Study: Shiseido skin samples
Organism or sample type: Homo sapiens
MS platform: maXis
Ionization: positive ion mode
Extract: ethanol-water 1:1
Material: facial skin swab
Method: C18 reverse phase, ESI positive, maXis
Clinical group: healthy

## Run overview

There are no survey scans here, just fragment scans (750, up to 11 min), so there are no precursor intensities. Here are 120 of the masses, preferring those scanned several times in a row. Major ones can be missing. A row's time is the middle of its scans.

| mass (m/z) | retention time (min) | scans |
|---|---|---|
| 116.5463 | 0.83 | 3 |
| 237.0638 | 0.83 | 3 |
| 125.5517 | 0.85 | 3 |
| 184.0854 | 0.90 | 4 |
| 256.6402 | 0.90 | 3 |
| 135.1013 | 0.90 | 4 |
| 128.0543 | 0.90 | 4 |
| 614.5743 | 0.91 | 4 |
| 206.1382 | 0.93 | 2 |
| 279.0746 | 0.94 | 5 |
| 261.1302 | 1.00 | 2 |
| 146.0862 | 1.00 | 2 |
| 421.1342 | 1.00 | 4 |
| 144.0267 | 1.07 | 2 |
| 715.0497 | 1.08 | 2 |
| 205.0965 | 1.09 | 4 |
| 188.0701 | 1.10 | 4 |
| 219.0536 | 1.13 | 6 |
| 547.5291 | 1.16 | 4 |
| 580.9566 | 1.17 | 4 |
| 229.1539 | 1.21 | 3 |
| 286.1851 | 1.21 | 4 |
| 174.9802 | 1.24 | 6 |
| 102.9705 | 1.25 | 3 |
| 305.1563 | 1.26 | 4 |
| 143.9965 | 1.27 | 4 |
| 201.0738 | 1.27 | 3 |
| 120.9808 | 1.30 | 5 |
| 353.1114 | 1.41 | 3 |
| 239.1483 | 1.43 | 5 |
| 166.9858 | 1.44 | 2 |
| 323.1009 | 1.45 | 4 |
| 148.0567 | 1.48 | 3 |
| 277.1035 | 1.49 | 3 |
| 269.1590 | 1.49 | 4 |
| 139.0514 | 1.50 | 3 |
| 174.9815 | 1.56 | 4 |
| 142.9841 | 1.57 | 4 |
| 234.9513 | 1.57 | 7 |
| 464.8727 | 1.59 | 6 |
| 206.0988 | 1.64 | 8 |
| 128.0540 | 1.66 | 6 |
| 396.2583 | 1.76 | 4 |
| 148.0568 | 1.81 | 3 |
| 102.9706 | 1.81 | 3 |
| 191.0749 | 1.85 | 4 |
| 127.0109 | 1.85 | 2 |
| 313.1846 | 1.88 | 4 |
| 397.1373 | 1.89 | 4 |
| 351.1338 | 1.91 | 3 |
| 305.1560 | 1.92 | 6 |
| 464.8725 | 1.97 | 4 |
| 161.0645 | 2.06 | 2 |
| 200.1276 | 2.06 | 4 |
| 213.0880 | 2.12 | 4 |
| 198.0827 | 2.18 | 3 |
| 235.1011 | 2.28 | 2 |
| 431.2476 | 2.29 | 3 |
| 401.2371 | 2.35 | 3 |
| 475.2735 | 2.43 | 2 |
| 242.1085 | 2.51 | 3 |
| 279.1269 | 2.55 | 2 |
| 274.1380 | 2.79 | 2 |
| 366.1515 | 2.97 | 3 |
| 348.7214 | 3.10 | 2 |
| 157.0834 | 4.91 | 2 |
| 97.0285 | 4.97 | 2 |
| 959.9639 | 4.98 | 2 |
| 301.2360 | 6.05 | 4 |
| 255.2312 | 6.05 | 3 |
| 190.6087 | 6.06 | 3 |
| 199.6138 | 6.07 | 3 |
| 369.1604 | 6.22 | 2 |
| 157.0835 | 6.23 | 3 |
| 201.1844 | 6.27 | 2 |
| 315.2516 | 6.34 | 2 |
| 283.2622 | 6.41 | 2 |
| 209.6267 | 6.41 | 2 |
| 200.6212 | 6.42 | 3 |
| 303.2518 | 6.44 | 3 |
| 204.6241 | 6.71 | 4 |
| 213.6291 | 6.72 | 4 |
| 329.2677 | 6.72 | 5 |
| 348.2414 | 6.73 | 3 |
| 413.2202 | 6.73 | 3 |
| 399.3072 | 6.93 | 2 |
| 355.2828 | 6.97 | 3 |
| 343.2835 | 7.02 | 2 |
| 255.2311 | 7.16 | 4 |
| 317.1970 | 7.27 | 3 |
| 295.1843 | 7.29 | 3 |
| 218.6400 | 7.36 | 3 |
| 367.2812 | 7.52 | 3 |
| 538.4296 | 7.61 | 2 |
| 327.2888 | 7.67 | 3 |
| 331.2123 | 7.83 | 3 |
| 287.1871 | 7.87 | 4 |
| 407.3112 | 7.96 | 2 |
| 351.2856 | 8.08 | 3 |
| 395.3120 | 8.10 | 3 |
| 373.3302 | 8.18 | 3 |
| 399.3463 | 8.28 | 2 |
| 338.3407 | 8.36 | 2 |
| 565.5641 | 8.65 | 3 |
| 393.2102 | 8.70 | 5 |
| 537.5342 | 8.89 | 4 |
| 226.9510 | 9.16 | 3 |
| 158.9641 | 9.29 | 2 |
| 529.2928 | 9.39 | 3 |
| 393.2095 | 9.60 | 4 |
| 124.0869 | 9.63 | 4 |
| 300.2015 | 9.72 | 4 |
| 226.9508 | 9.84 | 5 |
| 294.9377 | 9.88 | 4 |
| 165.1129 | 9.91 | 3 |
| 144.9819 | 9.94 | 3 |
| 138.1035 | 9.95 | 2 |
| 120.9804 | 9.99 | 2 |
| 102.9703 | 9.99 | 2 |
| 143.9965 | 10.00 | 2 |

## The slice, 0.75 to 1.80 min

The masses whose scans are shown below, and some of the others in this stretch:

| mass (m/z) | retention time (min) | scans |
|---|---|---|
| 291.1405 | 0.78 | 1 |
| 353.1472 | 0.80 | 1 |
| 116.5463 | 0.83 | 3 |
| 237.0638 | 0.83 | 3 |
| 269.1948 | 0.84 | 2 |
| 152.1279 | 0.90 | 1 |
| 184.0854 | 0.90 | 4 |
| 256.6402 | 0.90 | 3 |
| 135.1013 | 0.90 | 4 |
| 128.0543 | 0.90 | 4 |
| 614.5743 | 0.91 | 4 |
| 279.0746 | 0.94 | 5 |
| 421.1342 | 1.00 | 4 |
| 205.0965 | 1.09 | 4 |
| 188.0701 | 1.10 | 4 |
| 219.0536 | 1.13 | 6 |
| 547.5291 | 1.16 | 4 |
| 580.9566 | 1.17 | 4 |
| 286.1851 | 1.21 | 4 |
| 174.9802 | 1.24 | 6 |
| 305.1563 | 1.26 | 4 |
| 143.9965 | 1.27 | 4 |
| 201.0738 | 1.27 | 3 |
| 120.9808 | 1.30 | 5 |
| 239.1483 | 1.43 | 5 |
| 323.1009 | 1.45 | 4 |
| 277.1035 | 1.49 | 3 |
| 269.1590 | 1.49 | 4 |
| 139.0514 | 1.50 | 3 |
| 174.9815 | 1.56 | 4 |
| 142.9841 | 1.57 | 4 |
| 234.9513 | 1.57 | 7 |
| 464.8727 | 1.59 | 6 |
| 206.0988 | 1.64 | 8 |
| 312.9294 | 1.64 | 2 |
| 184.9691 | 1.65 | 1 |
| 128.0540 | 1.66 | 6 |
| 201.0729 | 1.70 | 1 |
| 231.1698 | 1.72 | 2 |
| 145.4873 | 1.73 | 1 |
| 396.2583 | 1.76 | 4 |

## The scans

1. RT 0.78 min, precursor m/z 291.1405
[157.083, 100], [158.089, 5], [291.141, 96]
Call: C11H24NaO7+; most likely C11H24O7 as [M+Na]+. No structure assigned. Another ion of the same compound would help confirm this.
Assigned peaks: 291.141 C11H24NaO7+ (precursor); 157.083 C6H14NaO3+

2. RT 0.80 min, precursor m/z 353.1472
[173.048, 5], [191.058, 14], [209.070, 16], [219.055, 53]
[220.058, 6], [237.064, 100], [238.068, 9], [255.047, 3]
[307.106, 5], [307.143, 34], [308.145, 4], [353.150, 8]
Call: Best ion formula, uncertain: C20H21N2O4+.
Assigned peaks: 353.150 C20H21N2O4+ (precursor); 307.143 C19H19N2O2+; 307.106 C18H15N2O3+; 237.064 C14H9N2O2+; 209.070 C13H9N2O+

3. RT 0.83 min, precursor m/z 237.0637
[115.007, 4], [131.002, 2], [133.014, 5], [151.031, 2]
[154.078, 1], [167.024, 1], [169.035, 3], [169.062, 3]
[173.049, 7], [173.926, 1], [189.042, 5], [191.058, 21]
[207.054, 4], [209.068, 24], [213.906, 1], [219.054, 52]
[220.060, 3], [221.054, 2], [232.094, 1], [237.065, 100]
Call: C14H9N2O2+; most likely C14H8N2O2 as [M+H]+. No structure assigned. This scan alone may not settle the call.
Candidates for C14H8N2O2 [M+H]+, with the chance of each: O=c1[nH]c2cc3c4c(cccc4c2[nH]c1=O)C=C3 0.22; O=c1ccc2nc(O)cc3c4ccccc4n1c23 0.09; O=c1cccc(C#CC#Cc2cccc(=O)[nH]2)[nH]1 0.07; not listed 0.62
Assigned peaks: 237.065 C14H9N2O2+ (precursor); 207.054 C13H7N2O+; 191.058 C13H7N2+

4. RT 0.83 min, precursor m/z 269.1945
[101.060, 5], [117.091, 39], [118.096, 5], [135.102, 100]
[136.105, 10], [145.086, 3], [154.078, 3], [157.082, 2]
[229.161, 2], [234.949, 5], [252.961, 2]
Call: Best ion formula, uncertain: C12H29O6+. This scan alone may not settle the call.
Assigned peaks: 135.102 C6H15O3+; 117.091 C6H13O2+; 101.060 C5H9O2+

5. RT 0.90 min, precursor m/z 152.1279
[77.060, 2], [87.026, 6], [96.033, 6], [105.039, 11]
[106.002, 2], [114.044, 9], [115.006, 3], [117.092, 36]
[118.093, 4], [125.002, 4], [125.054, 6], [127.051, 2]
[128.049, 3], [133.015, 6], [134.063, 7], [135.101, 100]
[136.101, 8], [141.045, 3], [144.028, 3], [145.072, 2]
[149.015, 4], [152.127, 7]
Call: C6H18NO3+; most likely C6H14O3 as [M+NH4]+. No structure assigned. This scan alone may not settle the call.
Candidates for C6H14O3 [M+NH4]+, with the chance of each: 1,1'-oxydi-2-propanol, CC(O)COCC(C)O 0.12; 2-(2-Ethoxyethoxy)ethanol, CCOCCOCCO 0.09; not listed 0.79
Assigned peaks: 152.127 C6H18NO3+ (precursor); 135.101 C6H15O3+; 117.092 C6H13O2+

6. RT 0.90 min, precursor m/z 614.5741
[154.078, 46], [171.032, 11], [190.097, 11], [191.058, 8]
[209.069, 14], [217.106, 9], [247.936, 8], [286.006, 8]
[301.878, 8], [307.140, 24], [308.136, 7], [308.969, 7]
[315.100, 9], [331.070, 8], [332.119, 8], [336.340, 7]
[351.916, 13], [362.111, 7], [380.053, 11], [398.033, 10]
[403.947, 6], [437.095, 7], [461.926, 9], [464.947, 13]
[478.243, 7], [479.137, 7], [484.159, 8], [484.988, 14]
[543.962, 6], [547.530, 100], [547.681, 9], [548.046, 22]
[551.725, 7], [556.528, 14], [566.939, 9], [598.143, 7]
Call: Candidate ion formulas, none certain: C37H76NO5+, score 0.38. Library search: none.

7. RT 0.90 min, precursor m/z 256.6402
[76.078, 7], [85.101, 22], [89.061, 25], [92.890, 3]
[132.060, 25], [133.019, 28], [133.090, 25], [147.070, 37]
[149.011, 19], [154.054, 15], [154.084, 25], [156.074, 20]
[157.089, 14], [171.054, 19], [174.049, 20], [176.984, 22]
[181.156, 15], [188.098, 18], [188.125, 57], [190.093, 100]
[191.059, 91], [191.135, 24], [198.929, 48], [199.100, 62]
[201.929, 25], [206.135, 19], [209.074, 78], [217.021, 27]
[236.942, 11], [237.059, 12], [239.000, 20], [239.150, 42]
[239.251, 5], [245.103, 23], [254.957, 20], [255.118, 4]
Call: Formula: undetermined. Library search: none.

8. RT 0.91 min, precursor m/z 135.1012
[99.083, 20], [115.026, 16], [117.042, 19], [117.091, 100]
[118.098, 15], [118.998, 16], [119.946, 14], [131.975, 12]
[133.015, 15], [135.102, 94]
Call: Comes out with scan 5, and together they fit one molecule, C6H14O3, as [M+NH4]+ there and [M+H]+ here. So this ion is probably C6H15O3+.
Candidates for C6H14O3 [M+H]+, with the chance of each: Trimethylolpropane, CCC(CO)(CO)CO 0.20; 1,1'-oxydi-2-propanol, CC(O)COCC(C)O 0.05; 3-methylpentane-1,2,4-triol, CC(O)C(C)C(O)CO 0.03; not listed 0.72
Assigned peaks: 135.102 C6H15O3+ (precursor); 117.091 C6H13O2+

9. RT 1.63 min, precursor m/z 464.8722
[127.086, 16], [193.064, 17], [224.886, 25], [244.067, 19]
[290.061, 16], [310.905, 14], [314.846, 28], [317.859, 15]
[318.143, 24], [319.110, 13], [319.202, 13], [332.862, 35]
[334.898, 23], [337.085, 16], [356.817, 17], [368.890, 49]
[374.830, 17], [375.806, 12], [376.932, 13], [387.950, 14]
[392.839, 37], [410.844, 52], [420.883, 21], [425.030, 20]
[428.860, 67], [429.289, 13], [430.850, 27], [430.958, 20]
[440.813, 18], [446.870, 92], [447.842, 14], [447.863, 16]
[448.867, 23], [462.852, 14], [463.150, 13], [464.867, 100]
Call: Neutral losses: NH3 to 447.842, CO2 to 420.883, 3 H2O to 410.844. Formula: undetermined. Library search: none.

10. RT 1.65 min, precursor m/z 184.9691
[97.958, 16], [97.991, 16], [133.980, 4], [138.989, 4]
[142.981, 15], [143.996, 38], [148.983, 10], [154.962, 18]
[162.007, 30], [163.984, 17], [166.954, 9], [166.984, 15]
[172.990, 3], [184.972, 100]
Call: Reads as inorganic or metal-containing ion. This scan alone may not settle the call.

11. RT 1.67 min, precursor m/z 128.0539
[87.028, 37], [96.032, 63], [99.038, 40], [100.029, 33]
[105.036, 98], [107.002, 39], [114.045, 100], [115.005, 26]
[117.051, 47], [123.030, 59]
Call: Best ion formula, uncertain: C6H10NS+. This scan alone may not settle the call. Some main peaks are unassigned, so the spectrum may be mixed.

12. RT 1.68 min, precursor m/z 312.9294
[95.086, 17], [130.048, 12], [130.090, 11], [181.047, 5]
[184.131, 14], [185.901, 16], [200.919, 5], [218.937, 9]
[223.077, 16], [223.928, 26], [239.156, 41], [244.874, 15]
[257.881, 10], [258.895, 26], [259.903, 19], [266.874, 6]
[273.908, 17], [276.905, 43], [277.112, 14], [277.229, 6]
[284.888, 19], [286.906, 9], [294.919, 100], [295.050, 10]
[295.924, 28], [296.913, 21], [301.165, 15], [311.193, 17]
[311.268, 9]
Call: Reads as inorganic or metal-containing ion. This scan alone may not settle the call.

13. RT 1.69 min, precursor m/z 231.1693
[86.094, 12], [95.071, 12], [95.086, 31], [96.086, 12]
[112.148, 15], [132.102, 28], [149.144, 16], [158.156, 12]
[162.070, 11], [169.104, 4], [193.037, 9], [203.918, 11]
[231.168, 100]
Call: Best ion formula, uncertain: C11H23N2O3+. This scan alone may not settle the call.

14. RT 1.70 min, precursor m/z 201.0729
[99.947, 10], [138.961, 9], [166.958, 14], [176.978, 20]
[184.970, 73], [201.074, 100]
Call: Reads as inorganic or metal-containing ion. This scan alone may not settle the call.

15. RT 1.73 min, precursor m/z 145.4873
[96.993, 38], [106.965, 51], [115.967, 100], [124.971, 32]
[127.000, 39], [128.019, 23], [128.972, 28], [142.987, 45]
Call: Reads as inorganic or metal-containing ion. This scan alone may not settle the call.

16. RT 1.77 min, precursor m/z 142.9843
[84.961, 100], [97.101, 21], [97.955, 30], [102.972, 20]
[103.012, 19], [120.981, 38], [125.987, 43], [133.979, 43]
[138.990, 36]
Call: Reads as inorganic or metal-containing ion.

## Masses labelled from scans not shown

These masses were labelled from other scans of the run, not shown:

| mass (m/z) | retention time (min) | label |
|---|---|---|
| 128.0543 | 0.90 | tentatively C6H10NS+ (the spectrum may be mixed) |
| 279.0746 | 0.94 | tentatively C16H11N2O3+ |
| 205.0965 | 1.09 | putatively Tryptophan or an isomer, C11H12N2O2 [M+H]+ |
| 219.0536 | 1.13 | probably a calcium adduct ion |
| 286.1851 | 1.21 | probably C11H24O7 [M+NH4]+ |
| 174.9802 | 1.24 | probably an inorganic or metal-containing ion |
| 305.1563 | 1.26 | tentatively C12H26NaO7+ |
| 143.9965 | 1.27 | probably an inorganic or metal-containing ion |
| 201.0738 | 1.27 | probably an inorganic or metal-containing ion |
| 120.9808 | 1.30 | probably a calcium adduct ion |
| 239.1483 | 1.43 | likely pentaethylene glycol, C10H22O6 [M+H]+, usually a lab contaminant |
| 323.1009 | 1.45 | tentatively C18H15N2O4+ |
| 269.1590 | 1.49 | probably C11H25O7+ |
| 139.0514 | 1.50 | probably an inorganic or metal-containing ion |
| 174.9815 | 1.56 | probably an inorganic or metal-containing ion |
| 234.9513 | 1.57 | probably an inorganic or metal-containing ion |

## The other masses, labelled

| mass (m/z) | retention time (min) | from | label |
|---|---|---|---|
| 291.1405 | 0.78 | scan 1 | probably C11H24O7 [M+Na]+ |
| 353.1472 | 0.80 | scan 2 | tentatively C20H21N2O4+ |
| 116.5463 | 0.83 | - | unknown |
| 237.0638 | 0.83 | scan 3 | probably C14H8N2O2 [M+H]+ |
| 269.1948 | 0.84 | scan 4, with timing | probably [2M+H]+ of the molecule that gives 135.1013 (C6H14O3) |
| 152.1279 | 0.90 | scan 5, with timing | probably [M+NH4]+ of the molecule that gives 135.1013 (C6H14O3) |
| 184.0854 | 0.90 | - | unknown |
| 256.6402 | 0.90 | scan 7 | unknown |
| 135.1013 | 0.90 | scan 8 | probably C6H14O3 [M+H]+ |
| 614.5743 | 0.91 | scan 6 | unknown |
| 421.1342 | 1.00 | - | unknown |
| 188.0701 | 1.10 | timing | probably [M+H-NH3]+ of the molecule that gives 205.0965 (putatively Tryptophan or an isomer) |
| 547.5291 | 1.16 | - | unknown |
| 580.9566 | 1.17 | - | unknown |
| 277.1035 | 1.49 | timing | probably [M+K]+ of the molecule that gives 239.1483 (likely pentaethylene glycol), usually a lab contaminant |
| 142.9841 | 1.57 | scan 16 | probably an inorganic or metal-containing ion |
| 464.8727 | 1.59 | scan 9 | unknown |
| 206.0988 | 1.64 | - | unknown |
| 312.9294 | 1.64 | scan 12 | probably an inorganic or metal-containing ion |
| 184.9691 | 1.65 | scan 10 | probably an inorganic or metal-containing ion |
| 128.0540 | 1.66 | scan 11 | tentatively C6H10NS+ (the spectrum may be mixed) |
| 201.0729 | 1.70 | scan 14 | probably an inorganic or metal-containing ion |
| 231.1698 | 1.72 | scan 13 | tentatively C11H23N2O3+ |
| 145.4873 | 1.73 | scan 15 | probably an inorganic or metal-containing ion |
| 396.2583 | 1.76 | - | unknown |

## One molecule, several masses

- At 0.90 min, 3 masses probably come from one molecule, C6H14O3: 135.1013 [M+H]+, 152.1279 [M+NH4]+ and 269.1948 [2M+H]+.
- At 1.09 min, 2 masses probably come from one molecule, putatively Tryptophan or an isomer (C11H12N2O2): 205.0965 [M+H]+ and 188.0701 [M+H-NH3]+.
- At 1.43 min, 2 masses probably come from one molecule, likely pentaethylene glycol (C10H22O6), usually a lab contaminant: 239.1483 [M+H]+ and 277.1035 [M+K]+.